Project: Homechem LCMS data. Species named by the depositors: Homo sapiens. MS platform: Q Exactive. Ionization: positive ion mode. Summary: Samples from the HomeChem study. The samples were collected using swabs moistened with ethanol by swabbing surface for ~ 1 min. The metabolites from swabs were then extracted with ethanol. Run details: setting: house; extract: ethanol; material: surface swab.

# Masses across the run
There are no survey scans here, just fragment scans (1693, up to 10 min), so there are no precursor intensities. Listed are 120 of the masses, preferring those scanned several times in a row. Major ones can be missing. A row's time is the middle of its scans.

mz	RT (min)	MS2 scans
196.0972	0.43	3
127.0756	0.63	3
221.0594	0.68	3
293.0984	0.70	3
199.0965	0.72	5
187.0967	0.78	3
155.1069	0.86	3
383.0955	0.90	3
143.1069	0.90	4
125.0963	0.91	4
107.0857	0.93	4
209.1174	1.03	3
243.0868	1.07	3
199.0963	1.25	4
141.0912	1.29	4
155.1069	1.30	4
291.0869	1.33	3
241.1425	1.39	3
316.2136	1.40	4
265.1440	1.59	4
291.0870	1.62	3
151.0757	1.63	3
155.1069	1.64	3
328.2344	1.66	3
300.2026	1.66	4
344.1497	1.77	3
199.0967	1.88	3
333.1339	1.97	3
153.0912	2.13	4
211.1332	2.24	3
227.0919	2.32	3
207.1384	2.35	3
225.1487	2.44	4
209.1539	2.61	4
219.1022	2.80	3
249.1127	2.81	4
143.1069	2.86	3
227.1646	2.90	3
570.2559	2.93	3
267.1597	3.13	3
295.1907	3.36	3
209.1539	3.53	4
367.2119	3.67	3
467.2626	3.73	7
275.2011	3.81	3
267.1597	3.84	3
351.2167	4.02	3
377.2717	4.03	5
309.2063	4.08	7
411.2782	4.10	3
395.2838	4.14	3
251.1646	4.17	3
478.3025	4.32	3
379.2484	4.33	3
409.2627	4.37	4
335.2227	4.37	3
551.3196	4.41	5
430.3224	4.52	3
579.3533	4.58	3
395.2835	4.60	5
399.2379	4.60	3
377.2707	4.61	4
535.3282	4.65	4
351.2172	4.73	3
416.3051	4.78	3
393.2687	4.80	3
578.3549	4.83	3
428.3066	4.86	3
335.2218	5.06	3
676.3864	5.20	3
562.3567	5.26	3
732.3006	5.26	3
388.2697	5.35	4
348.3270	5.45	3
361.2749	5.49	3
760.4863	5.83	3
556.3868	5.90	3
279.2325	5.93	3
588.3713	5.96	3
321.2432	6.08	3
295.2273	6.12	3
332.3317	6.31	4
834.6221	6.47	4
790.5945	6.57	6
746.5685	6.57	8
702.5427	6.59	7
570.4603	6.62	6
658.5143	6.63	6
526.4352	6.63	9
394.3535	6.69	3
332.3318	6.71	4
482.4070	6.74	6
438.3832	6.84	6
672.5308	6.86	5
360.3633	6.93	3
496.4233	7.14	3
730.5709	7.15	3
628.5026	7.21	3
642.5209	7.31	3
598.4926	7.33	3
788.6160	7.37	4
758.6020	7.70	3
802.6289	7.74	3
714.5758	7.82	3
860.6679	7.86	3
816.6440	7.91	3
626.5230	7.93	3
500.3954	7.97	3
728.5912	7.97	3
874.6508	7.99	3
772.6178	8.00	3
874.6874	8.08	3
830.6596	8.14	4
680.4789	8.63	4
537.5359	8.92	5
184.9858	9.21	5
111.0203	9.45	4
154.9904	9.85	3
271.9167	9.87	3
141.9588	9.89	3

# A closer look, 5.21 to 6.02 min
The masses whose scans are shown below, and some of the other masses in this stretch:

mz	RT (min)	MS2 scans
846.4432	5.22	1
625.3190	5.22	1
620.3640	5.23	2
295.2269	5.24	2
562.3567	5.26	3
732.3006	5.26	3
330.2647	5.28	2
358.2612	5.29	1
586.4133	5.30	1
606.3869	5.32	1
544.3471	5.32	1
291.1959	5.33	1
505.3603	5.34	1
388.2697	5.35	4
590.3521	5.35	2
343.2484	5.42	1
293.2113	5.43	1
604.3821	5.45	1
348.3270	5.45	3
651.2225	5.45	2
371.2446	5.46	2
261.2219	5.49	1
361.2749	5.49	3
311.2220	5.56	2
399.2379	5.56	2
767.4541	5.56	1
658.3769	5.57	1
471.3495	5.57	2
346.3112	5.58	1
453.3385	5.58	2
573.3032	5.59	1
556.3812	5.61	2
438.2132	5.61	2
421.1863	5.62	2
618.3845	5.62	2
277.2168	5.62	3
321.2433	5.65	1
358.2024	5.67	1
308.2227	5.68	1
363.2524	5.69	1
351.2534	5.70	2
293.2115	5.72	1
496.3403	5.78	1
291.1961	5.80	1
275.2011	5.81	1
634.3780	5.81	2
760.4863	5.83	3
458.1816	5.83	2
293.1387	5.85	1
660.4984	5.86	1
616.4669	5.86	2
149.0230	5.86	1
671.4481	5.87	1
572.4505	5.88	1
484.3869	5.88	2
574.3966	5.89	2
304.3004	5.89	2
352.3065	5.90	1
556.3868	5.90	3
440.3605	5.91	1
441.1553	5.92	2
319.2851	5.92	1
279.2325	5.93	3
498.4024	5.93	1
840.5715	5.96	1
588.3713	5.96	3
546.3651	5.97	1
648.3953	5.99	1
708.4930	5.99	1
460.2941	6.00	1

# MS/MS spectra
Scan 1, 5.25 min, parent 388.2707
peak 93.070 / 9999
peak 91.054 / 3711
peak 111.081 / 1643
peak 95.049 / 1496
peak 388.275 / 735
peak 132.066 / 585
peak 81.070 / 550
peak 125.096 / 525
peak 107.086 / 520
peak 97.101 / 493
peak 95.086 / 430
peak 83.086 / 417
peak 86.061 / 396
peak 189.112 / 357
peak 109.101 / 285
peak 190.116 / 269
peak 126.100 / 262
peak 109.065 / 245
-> The ion is C20H38NO6+.
Peaks:
111.081 C7H11O+
107.086 C8H11+
97.101 C7H13+
95.086 C7H11+
95.049 C6H7O+
93.070 C7H9+
91.054 C7H7+
83.086 C6H11+
81.070 C6H9+

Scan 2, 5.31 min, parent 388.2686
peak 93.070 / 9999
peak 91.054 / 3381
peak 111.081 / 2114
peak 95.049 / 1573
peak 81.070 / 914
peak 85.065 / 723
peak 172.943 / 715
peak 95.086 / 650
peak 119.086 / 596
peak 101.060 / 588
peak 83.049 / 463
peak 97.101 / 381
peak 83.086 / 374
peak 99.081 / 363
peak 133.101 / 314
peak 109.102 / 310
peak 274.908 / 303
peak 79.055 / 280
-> The ion is C20H38NO6+.
Peaks:
119.086 C9H11+
111.081 C7H11O+
101.060 C5H9O2+
95.086 C7H11+
95.049 C6H7O+
93.070 C7H9+
91.054 C7H7+
85.065 C5H9O+
83.049 C5H7O+
81.070 C6H9+

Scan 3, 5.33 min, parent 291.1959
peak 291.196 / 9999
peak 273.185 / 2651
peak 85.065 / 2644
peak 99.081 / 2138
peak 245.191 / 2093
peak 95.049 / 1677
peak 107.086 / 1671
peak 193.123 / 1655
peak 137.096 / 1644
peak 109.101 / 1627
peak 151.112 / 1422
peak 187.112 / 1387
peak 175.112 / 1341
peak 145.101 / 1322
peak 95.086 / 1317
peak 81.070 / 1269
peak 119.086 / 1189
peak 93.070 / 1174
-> The ion is C18H27O3+.
Peaks:
291.196 C18H27O3+ precursor
273.185 C18H25O2+ (H2O lost)
245.191 C17H25O+ (CH2O2 lost)
193.123 C12H17O2+ (C6H10O lost)
187.112 C13H15O+
175.112 C12H15O+
151.112 C10H15O+
145.101 C11H13+
137.096 C9H13O+
119.086 C9H11+
109.101 C8H13+
107.086 C8H11+
99.081 C6H11O+
95.086 C7H11+
95.049 C6H7O+
93.070 C7H9+
85.065 C5H9O+
81.070 C6H9+

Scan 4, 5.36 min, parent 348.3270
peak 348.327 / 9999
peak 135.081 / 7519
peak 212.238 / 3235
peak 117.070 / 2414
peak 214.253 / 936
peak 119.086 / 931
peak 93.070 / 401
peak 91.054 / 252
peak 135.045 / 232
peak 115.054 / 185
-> The ion is C23H42NO+.
Peaks:
348.327 C23H42NO+ precursor
214.253 C14H32N+
212.238 C14H30N+
119.086 C9H11+
117.070 C9H9+
93.070 C7H9+

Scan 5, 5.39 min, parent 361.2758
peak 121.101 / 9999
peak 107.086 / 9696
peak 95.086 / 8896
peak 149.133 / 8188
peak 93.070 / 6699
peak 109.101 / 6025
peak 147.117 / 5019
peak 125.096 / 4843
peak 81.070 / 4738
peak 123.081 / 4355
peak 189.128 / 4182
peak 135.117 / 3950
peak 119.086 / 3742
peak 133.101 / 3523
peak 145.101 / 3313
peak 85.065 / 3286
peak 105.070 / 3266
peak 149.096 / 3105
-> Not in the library, but it fragments like FA 18:4 ethyl ester offset by +56.0262 = +C3H4O. That gives C23H36O3 ([M+H]+). The formula is firmer than the structure.
Peaks:
189.128 C13H17O+
149.133 C11H17+
149.096 C10H13O+
147.117 C11H15+
145.101 C11H13+
135.117 C10H15+
133.101 C10H13+
123.081 C8H11O+
121.101 C9H13+
119.086 C9H11+
109.101 C8H13+
107.086 C8H11+
105.070 C8H9+
95.086 C7H11+
93.070 C7H9+
85.065 C5H9O+
81.070 C6H9+

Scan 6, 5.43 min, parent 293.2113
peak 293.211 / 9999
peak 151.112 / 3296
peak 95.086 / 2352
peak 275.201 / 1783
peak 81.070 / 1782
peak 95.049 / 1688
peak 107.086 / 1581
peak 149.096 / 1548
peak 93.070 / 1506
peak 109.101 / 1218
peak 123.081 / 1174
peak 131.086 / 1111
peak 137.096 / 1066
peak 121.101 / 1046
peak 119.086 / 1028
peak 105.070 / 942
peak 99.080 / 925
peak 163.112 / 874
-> The ion is C18H29O3+.
Peaks:
293.211 C18H29O3+ precursor
275.201 C18H27O2+ (H2O lost)
163.112 C11H15O+
151.112 C10H15O+
149.096 C10H13O+
137.096 C9H13O+
131.086 C10H11+
123.081 C8H11O+
121.101 C9H13+
119.086 C9H11+
109.101 C8H13+
107.086 C8H11+
105.070 C8H9+
99.080 C6H11O+
95.086 C7H11+
95.049 C6H7O+
93.070 C7H9+
81.070 C6H9+

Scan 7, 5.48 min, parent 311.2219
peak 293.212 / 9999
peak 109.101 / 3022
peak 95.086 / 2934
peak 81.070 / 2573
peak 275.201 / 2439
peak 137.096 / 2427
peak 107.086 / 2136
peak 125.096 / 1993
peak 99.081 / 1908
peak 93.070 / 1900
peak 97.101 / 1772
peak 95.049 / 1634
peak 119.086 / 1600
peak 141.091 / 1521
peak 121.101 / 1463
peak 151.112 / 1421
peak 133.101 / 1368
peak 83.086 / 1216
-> The ion is C18H31O4+.
Peaks:
293.212 C18H29O3+ (H2O lost)
275.201 C18H27O2+ (2 H2O lost)
151.112 C10H15O+
141.091 C8H13O2+
137.096 C9H13O+
133.101 C10H13+
121.101 C9H13+
119.086 C9H11+
109.101 C8H13+
107.086 C8H11+
99.081 C6H11O+
97.101 C7H13+
95.086 C7H11+
95.049 C6H7O+
93.070 C7H9+
83.086 C6H11+
81.070 C6H9+

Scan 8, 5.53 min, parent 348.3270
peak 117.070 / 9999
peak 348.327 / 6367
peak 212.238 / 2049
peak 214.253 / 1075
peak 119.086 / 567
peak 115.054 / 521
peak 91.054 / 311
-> The ion is C23H42NO+. Likely class: Benzene and substituted derivatives.
Peaks:
348.327 C23H42NO+ precursor
214.253 C14H32N+
212.238 C14H30N+
119.086 C9H11+
117.070 C9H9+
115.054 C9H7+

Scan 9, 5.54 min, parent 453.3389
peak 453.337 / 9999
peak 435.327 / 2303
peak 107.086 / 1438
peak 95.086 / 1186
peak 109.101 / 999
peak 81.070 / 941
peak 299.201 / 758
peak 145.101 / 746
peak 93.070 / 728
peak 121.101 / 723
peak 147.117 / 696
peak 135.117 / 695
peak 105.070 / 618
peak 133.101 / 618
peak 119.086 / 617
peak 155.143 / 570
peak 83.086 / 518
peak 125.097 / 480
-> The ion is C30H45O3+.
Peaks:
453.337 C30H45O3+ precursor
435.327 C30H43O2+ (H2O lost)
299.201 C20H27O2+
155.143 C10H19O+
147.117 C11H15+
145.101 C11H13+
135.117 C10H15+
133.101 C10H13+
121.101 C9H13+
119.086 C9H11+
109.101 C8H13+
107.086 C8H11+
105.070 C8H9+
95.086 C7H11+
93.070 C7H9+
83.086 C6H11+
81.070 C6H9+

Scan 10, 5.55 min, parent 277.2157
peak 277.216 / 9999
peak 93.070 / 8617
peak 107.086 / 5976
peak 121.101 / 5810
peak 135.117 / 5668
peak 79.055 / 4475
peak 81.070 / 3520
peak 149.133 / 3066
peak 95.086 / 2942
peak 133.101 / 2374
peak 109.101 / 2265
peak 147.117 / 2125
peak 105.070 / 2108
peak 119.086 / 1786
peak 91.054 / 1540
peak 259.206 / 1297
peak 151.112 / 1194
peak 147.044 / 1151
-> The ion is C18H29O2+.
Peaks:
277.216 C18H29O2+ precursor
259.206 C18H27O+ (H2O lost)
151.112 C10H15O+
149.133 C11H17+
147.117 C11H15+
135.117 C10H15+
133.101 C10H13+
121.101 C9H13+
119.086 C9H11+
109.101 C8H13+
107.086 C8H11+
105.070 C8H9+
95.086 C7H11+
93.070 C7H9+
91.054 C7H7+
81.070 C6H9+
79.055 C6H7+

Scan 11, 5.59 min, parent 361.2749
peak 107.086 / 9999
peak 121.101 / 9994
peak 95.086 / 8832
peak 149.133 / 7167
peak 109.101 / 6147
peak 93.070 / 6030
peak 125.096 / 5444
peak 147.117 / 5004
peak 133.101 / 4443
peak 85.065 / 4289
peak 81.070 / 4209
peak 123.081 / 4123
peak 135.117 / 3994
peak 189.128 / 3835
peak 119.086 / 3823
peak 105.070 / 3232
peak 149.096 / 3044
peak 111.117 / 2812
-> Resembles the [M+H]+ spectrum of FA 18:4 ethyl ester (m/z 305.2475); the precursor differs by +C3H4O. Formula C23H36O3, [M+H]+. The scaffold is a hypothesis.
Peaks:
189.128 C13H17O+
149.133 C11H17+
149.096 C10H13O+
147.117 C11H15+
135.117 C10H15+
133.101 C10H13+
123.081 C8H11O+
121.101 C9H13+
119.086 C9H11+
109.101 C8H13+
107.086 C8H11+
105.070 C8H9+
95.086 C7H11+
93.070 C7H9+
85.065 C5H9O+
81.070 C6H9+

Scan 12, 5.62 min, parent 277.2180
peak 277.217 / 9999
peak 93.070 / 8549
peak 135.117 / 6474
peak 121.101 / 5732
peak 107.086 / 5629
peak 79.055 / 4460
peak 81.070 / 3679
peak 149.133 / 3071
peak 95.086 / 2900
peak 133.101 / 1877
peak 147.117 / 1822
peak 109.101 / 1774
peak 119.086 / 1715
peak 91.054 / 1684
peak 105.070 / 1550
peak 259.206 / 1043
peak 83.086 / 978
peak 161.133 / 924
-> The ion is C18H29O2+.
Peaks:
277.217 C18H29O2+ precursor
259.206 C18H27O+ (H2O lost)
161.133 C12H17+
149.133 C11H17+
147.117 C11H15+
135.117 C10H15+
133.101 C10H13+
121.101 C9H13+
119.086 C9H11+
109.101 C8H13+
107.086 C8H11+
105.070 C8H9+
95.086 C7H11+
93.070 C7H9+
91.054 C7H7+
83.086 C6H11+
81.070 C6H9+
79.055 C6H7+

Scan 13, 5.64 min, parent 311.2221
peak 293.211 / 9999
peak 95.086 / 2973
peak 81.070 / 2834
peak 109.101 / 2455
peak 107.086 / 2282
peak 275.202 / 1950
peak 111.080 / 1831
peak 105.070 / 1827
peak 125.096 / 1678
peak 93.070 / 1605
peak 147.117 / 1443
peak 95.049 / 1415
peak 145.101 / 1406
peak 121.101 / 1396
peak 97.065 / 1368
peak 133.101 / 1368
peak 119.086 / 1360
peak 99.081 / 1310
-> The ion is C18H31O4+. Likely class: Fatty Acyls.
Peaks:
293.211 C18H29O3+ (H2O lost)
275.202 C18H27O2+ (2 H2O lost)
147.117 C11H15+
145.101 C11H13+
133.101 C10H13+
121.101 C9H13+
119.086 C9H11+
111.080 C7H11O+
109.101 C8H13+
107.086 C8H11+
105.070 C8H9+
99.081 C6H11O+
97.065 C6H9O+
95.086 C7H11+
95.049 C6H7O+
93.070 C7H9+
81.070 C6H9+

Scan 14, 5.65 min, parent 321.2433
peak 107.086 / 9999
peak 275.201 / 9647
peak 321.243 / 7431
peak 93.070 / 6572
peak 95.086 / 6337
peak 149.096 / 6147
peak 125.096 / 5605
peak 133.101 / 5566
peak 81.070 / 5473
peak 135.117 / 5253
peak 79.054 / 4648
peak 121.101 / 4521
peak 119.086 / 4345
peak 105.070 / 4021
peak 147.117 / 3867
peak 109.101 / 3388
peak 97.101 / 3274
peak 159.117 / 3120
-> C20H33O3+; most likely C20H32O3 as [M+H]+. No structure assigned.
Peaks:
321.243 C20H33O3+ precursor
275.201 C18H27O2+ (C2H6O lost)
159.117 C12H15+
149.096 C10H13O+
147.117 C11H15+
135.117 C10H15+
133.101 C10H13+
121.101 C9H13+
119.086 C9H11+
109.101 C8H13+
107.086 C8H11+
105.070 C8H9+
97.101 C7H13+
95.086 C7H11+
93.070 C7H9+
81.070 C6H9+
79.054 C6H7+

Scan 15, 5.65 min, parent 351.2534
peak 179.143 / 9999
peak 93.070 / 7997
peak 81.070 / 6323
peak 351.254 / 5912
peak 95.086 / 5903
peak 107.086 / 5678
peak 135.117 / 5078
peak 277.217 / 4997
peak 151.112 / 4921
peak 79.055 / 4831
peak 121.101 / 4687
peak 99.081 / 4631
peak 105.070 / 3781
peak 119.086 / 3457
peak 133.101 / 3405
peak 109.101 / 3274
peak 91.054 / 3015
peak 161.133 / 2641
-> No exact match. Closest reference: FA 18:3;O ([M+H]+ 295.2268), shifted by +56.0262 (+C3H4O). Likely C21H34O4, observed as [M+H]+. The link is tentative.
Peaks:
351.254 C21H35O4+ precursor
277.217 C18H29O2+ (C3H6O2 lost)
179.143 C12H19O+
161.133 C12H17+
151.112 C10H15O+
135.117 C10H15+
133.101 C10H13+
121.101 C9H13+
119.086 C9H11+
109.101 C8H13+
107.086 C8H11+
105.070 C8H9+
99.081 C6H11O+
95.086 C7H11+
93.070 C7H9+
91.054 C7H7+
81.070 C6H9+
79.055 C6H7+

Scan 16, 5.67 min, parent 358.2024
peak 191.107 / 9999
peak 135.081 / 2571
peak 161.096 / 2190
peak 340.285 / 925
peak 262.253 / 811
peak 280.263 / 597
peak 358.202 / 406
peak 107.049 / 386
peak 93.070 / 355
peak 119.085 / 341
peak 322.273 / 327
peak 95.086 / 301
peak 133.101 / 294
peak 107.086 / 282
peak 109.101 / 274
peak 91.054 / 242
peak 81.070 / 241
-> Likely Bisphenol A diglycidyl ether, CC(C)(c1ccc(OCC2CO2)cc1)c1ccc(OCC2CO2)cc1 (C21H24O4, [M+NH4]+).
Peaks:
358.202 C21H28NO4+ precursor
191.107 C12H15O2+ (piece *C(C)(C)c1ccc(OCC2CO2)cc1)
161.096 C11H13O+
Structure candidates for C21H24O4 [M+NH4]+, most likely first:
Bisphenol A diglycidyl ether, CC(C)(c1ccc(OCC2CO2)cc1)c1ccc(OCC2CO2)cc1 0.85
not listed 0.15

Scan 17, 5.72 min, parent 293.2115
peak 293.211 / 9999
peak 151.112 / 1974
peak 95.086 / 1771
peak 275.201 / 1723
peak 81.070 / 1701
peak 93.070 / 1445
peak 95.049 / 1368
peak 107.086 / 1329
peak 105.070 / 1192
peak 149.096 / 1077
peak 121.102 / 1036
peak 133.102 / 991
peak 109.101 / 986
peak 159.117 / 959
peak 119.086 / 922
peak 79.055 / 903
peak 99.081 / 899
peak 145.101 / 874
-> The ion is C18H29O3+.
Peaks:
293.211 C18H29O3+ precursor
275.201 C18H27O2+ (H2O lost)
159.117 C12H15+
151.112 C10H15O+
149.096 C10H13O+
145.101 C11H13+
133.102 C10H13+
121.102 C9H13+
119.086 C9H11+
109.101 C8H13+
107.086 C8H11+
105.070 C8H9+
99.081 C6H11O+
95.086 C7H11+
95.049 C6H7O+
93.070 C7H9+
81.070 C6H9+
79.055 C6H7+

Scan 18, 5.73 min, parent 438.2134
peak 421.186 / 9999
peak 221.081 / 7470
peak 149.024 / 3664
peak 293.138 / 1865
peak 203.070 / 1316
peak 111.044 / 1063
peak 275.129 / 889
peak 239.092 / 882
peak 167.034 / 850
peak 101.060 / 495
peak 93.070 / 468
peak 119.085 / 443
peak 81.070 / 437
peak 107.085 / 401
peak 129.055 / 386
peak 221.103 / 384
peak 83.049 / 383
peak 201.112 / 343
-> C22H32NO8+; most likely C22H28O8 as [M+NH4]+. No structure assigned.
Peaks:
421.186 C22H29O8+ (NH3 lost)
293.138 C16H21O5+
275.129 C16H19O4+
239.092 C12H15O5+
221.081 C12H13O4+
203.070 C12H11O3+
167.034 C8H7O4+
149.024 C8H5O3+
119.085 C9H11+
111.044 C6H7O2+
107.085 C8H11+
101.060 C5H9O2+
93.070 C7H9+
81.070 C6H9+
Structure candidates for C22H28O8 [M+NH4]+, most likely first:
PA-BD2-AA cylic, O=C1CCCCC(=O)OCCCCOC(=O)c2ccccc2C(=O)OCCCCO1 0.22
O=C1CCCCC(=O)OCCCCOC(=O)c2ccc(cc2)C(=O)OCCCCO1 0.09
not listed 0.69

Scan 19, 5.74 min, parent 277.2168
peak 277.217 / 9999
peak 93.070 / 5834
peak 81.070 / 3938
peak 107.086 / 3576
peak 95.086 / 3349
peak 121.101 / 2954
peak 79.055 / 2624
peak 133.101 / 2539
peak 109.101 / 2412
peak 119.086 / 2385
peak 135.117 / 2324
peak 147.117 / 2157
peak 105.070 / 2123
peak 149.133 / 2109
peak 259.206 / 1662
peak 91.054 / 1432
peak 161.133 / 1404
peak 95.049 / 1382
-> The ion is C18H29O2+.
Peaks:
277.217 C18H29O2+ precursor
259.206 C18H27O+ (H2O lost)
161.133 C12H17+
149.133 C11H17+
147.117 C11H15+
135.117 C10H15+
133.101 C10H13+
121.101 C9H13+
119.086 C9H11+
109.101 C8H13+
107.086 C8H11+
105.070 C8H9+
95.086 C7H11+
95.049 C6H7O+
93.070 C7H9+
91.054 C7H7+
81.070 C6H9+
79.055 C6H7+

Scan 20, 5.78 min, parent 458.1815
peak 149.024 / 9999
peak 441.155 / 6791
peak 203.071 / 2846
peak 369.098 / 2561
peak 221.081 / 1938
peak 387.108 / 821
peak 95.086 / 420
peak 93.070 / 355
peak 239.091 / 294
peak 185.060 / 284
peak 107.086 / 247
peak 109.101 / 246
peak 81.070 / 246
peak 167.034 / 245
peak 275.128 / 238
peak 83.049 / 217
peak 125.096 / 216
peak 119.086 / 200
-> C24H28NO8+; most likely C24H24O8 as [M+NH4]+. No structure assigned. Likely class: Benzene and substituted derivatives.
Peaks:
441.155 C24H25O8+ (NH3 lost)
387.108 C20H19O8+ (C4H9N lost)
369.098 C20H17O7+ (C4H11NO lost)
221.081 C12H13O4+
203.071 C12H11O3+
149.024 C8H5O3+
95.086 C7H11+
Structure candidates for C24H24O8 [M+NH4]+, most likely first:
pharacine, O=C1OCCCCOC(=O)c2ccc(cc2)C(=O)OCCCCOC(=O)c2ccc1cc2 0.44
O=C1OCCCCOC(=O)c2ccccc2C(=O)OCCCCOC(=O)c2ccccc21 0.05
not listed 0.51

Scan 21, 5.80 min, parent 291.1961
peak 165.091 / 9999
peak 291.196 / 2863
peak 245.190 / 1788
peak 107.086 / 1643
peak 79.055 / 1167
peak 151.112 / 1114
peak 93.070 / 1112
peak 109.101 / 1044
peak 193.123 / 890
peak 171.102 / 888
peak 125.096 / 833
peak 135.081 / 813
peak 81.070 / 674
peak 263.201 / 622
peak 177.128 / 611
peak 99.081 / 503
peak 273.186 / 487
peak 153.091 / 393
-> The ion is C18H27O3+.
Peaks:
291.196 C18H27O3+ precursor
273.186 C18H25O2+ (H2O lost)
263.201 C17H27O2+ (CO lost)
245.190 C17H25O+ (CH2O2 lost)
193.123 C12H17O2+ (C6H10O lost)
177.128 C12H17O+
171.102 C9H15O3+
165.091 C10H13O2+
151.112 C10H15O+
109.101 C8H13+
107.086 C8H11+
99.081 C6H11O+
93.070 C7H9+
81.070 C6H9+
79.055 C6H7+

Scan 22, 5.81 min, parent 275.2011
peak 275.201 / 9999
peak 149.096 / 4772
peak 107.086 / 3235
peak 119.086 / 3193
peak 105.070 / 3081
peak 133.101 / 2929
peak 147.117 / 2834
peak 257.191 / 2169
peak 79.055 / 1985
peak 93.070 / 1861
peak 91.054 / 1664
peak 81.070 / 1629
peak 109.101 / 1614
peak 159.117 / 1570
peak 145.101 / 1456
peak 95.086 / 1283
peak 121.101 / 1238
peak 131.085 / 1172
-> The ion is C18H27O2+.
Peaks:
275.201 C18H27O2+ precursor
257.191 C18H25O+ (H2O lost)
159.117 C12H15+
149.096 C10H13O+
147.117 C11H15+
145.101 C11H13+
133.101 C10H13+
131.085 C10H11+
121.101 C9H13+
119.086 C9H11+
109.101 C8H13+
107.086 C8H11+
105.070 C8H9+
95.086 C7H11+
93.070 C7H9+
91.054 C7H7+
81.070 C6H9+
79.055 C6H7+

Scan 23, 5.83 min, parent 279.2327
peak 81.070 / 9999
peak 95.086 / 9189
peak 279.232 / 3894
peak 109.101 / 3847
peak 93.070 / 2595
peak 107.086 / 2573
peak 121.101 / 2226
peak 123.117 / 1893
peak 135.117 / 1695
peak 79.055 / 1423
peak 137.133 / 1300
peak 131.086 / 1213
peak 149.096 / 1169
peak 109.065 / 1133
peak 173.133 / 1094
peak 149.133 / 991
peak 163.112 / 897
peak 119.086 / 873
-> The ion is C18H31O2+. Likely class: Fatty Acyls.
Peaks:
279.232 C18H31O2+ precursor
163.112 C11H15O+
149.133 C11H17+
149.096 C10H13O+
137.133 C10H17+
135.117 C10H15+
131.086 C10H11+
123.117 C9H15+
121.101 C9H13+
119.086 C9H11+
109.101 C8H13+
109.065 C7H9O+
107.086 C8H11+
95.086 C7H11+
93.070 C7H9+
81.070 C6H9+
79.055 C6H7+

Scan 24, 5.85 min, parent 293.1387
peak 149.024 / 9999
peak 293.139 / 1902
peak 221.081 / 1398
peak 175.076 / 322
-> The ion is C16H21O5+.
Peaks:
293.139 C16H21O5+ precursor
221.081 C12H13O4+ (C4H8O lost)
149.024 C8H5O3+

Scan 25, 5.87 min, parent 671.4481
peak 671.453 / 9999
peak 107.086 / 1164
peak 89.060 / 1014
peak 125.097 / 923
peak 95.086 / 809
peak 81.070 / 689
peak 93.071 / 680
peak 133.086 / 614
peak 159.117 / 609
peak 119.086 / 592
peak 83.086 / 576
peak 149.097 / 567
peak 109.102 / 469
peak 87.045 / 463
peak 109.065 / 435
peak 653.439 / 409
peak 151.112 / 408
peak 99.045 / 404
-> Tentative composition C38H64NaO8+. Another ion of the same compound would help confirm this.
Peaks:
671.453 C38H64NaO8+ precursor
653.439 C38H62NaO7+ (H2O lost)
159.117 C12H15+
151.112 C10H15O+
149.097 C10H13O+
119.086 C9H11+
109.102 C8H13+
109.065 C7H9O+
107.086 C8H11+
99.045 C5H7O2+
95.086 C7H11+
93.071 C7H9+
87.045 C4H7O2+
83.086 C6H11+
81.070 C6H9+

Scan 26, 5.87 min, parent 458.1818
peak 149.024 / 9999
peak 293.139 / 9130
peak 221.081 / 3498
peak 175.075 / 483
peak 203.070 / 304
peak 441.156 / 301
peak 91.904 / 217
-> The ion is C24H28NO8+.
Peaks:
293.139 C16H21O5+
221.081 C12H13O4+
175.075 C11H11O2+
149.024 C8H5O3+

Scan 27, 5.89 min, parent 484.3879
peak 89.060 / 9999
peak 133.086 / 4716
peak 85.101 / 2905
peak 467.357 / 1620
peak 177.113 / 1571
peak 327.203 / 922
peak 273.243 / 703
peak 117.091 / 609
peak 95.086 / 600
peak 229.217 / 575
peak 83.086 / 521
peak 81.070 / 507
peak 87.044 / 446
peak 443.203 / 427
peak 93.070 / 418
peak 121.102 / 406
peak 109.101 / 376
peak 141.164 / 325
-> C24H54NO8+; most likely C24H50O8 as [M+NH4]+. No structure assigned.
Peaks:
467.357 C24H51O8+ (NH3 lost)
229.217 C14H29O2+
177.113 C8H17O4+
133.086 C6H13O3+
121.102 C9H13+
117.091 C6H13O2+
95.086 C7H11+
93.070 C7H9+
89.060 C4H9O2+
87.044 C4H7O2+
85.101 C6H13+
83.086 C6H11+
81.070 C6H9+
Structure candidates for C24H50O8 [M+NH4]+, most likely first:
CCCCCCCCCCOCCOCCOCCOCCOCCOCCOCCO 0.50
not listed 0.50

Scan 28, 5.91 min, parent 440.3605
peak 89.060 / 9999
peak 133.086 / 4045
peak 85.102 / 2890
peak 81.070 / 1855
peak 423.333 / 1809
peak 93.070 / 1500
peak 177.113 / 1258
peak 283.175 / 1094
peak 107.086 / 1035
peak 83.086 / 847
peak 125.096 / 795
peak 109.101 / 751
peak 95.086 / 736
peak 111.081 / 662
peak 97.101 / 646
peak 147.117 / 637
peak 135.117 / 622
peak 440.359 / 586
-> C22H50NO7+; most likely C22H46O7 as [M+NH4]+. No structure assigned.
Peaks:
440.359 C22H50NO7+ precursor
423.333 C22H47O7+ (NH3 lost)
283.175 C12H27O7+
177.113 C8H17O4+
147.117 C11H15+
135.117 C10H15+
133.086 C6H13O3+
111.081 C7H11O+
109.101 C8H13+
107.086 C8H11+
97.101 C7H13+
95.086 C7H11+
93.070 C7H9+
89.060 C4H9O2+
85.102 C6H13+
83.086 C6H11+
81.070 C6H9+
Structure candidates for C22H46O7 [M+NH4]+, most likely first:
CCCCCCCCCCOCCOCCOCCOCCOCCOCCO 0.47
CC(C)CCCCCCCOCCOCCOCCOCCOCCOCCO 0.04
not listed 0.49

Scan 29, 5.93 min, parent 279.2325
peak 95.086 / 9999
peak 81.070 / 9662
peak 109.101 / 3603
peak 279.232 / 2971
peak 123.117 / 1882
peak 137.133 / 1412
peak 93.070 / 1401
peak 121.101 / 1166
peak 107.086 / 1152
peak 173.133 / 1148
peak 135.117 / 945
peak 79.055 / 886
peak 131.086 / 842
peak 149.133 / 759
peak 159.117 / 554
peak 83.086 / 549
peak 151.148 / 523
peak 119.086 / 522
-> C18H30O2, seen as [M+H]+: FA 18:3.
Peaks:
279.232 C18H31O2+ precursor
151.148 C11H19+
149.133 C11H17+
137.133 C10H17+
135.117 C10H15+
131.086 C10H11+
123.117 C9H15+
121.101 C9H13+
119.086 C9H11+
109.101 C8H13+
107.086 C8H11+
95.086 C7H11+
93.070 C7H9+
83.086 C6H11+
81.070 C6H9+
79.055 C6H7+

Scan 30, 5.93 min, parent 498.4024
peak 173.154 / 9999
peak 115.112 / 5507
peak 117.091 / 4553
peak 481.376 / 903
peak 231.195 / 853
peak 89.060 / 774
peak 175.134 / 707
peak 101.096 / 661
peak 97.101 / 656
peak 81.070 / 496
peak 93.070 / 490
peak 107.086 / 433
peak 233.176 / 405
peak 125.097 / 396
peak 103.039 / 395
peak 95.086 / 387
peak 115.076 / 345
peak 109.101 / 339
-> C25H56NO8+; most likely C25H52O8 as [M+NH4]+. No structure assigned. Likely class: Organooxygen compounds.
Peaks:
481.376 C25H53O8+ (NH3 lost)
233.176 C12H25O4+
231.195 C13H27O3+
175.134 C9H19O3+
173.154 C10H21O2+
117.091 C6H13O2+
115.112 C7H15O+
107.086 C8H11+
101.096 C6H13O+
97.101 C7H13+
93.070 C7H9+
89.060 C4H9O2+
81.070 C6H9+
Structure candidates for C25H52O8 [M+NH4]+, most likely first:
CCCCOCC(C)OCC(C)OCC(C)OCC(C)OCC(C)OCC(C)OCC(C)O 0.30
CC(C)COC(C)COC(C)COC(C)COC(C)COC(C)COC(C)COC(C)CO 0.05
CCCCOC(C)COC(C)COC(C)COC(C)COC(C)COC(C)COC(C)CO 0.04
not listed 0.61

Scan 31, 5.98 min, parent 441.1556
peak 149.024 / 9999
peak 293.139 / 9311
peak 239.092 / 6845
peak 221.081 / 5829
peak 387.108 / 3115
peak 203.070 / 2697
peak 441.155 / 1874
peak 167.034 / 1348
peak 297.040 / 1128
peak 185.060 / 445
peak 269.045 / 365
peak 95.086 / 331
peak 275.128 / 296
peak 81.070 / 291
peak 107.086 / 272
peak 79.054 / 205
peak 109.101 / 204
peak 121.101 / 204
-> Tentative composition C24H25O8+.
Peaks:
441.155 C24H25O8+ precursor
387.108 C20H19O8+ (C4H6 lost)
297.040 C16H9O6+
293.139 C16H21O5+
239.092 C12H15O5+
221.081 C12H13O4+
203.070 C12H11O3+
185.060 C12H9O2+
167.034 C8H7O4+
149.024 C8H5O3+

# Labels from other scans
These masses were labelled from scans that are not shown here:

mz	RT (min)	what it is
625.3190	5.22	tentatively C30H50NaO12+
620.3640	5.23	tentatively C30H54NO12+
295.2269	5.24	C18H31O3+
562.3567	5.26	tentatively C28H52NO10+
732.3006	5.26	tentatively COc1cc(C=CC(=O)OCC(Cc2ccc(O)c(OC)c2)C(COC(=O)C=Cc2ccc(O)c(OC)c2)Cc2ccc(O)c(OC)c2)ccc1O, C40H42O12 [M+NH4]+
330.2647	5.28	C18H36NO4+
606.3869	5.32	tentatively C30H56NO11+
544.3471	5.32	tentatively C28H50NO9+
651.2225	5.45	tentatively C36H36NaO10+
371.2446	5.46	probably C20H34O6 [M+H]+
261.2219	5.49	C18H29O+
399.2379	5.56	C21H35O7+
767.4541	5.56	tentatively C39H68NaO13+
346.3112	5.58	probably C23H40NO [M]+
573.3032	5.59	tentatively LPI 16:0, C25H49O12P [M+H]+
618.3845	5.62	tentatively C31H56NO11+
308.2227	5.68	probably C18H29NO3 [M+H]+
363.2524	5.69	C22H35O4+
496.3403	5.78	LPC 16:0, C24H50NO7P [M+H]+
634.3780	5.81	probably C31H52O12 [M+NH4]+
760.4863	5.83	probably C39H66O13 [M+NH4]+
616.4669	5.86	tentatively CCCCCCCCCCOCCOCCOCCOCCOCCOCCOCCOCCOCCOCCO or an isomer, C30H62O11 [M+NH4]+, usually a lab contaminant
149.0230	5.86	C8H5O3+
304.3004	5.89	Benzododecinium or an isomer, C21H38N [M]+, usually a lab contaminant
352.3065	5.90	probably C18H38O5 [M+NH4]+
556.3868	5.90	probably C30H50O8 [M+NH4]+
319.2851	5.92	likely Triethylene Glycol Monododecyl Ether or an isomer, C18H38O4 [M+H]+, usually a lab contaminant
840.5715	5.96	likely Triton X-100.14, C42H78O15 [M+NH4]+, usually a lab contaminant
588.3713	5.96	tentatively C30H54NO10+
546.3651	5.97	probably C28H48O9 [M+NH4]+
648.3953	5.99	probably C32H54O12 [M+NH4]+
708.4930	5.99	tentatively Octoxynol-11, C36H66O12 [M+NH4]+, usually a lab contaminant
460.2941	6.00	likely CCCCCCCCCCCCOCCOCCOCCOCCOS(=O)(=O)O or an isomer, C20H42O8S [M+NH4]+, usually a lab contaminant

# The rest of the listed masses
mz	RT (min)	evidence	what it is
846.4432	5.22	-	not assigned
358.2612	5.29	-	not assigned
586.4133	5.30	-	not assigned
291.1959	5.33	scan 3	C18H27O3+
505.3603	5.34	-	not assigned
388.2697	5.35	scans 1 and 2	C20H38NO6+
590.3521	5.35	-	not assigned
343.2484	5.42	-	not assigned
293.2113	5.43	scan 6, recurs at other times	C18H29O3+ (perhaps background, or a peak's tail)
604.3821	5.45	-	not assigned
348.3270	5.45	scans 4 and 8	C23H42NO+
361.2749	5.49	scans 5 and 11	probably C23H36O3 [M+H]+
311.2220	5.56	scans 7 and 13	C18H31O4+
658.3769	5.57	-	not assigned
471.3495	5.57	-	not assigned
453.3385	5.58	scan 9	C30H45O3+
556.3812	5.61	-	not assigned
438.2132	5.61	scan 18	probably C22H28O8 [M+NH4]+
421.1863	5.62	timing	probably [M+H]+ of the molecule that gives 438.2132 (C22H28O8)
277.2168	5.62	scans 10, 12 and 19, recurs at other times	C18H29O2+ (perhaps background, or a peak's tail)
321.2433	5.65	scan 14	probably C20H32O3 [M+H]+
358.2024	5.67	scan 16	likely Bisphenol A diglycidyl ether, C21H24O4 [M+NH4]+, usually a lab contaminant
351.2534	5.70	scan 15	probably C21H34O4 [M+H]+
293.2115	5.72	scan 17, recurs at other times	C18H29O3+ (perhaps background, or a peak's tail)
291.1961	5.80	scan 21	C18H27O3+
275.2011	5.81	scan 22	C18H27O2+
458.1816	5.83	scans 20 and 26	probably C24H24O8 [M+NH4]+
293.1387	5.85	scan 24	C16H21O5+
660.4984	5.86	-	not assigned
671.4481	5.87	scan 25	tentatively C38H64NaO8+
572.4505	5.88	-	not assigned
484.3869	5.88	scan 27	probably C24H50O8 [M+NH4]+
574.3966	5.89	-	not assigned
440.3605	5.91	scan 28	probably C22H46O7 [M+NH4]+
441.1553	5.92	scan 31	tentatively C24H25O8+
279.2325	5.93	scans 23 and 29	putatively FA 18:3, C18H30O2 [M+H]+
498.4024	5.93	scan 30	probably C25H52O8 [M+NH4]+, in a PEG-type series, so probably a contaminant

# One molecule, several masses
- At 5.61 min, 2 masses probably come from one molecule, C22H28O8: 438.2132 [M+NH4]+ and 421.1863 [M+H]+.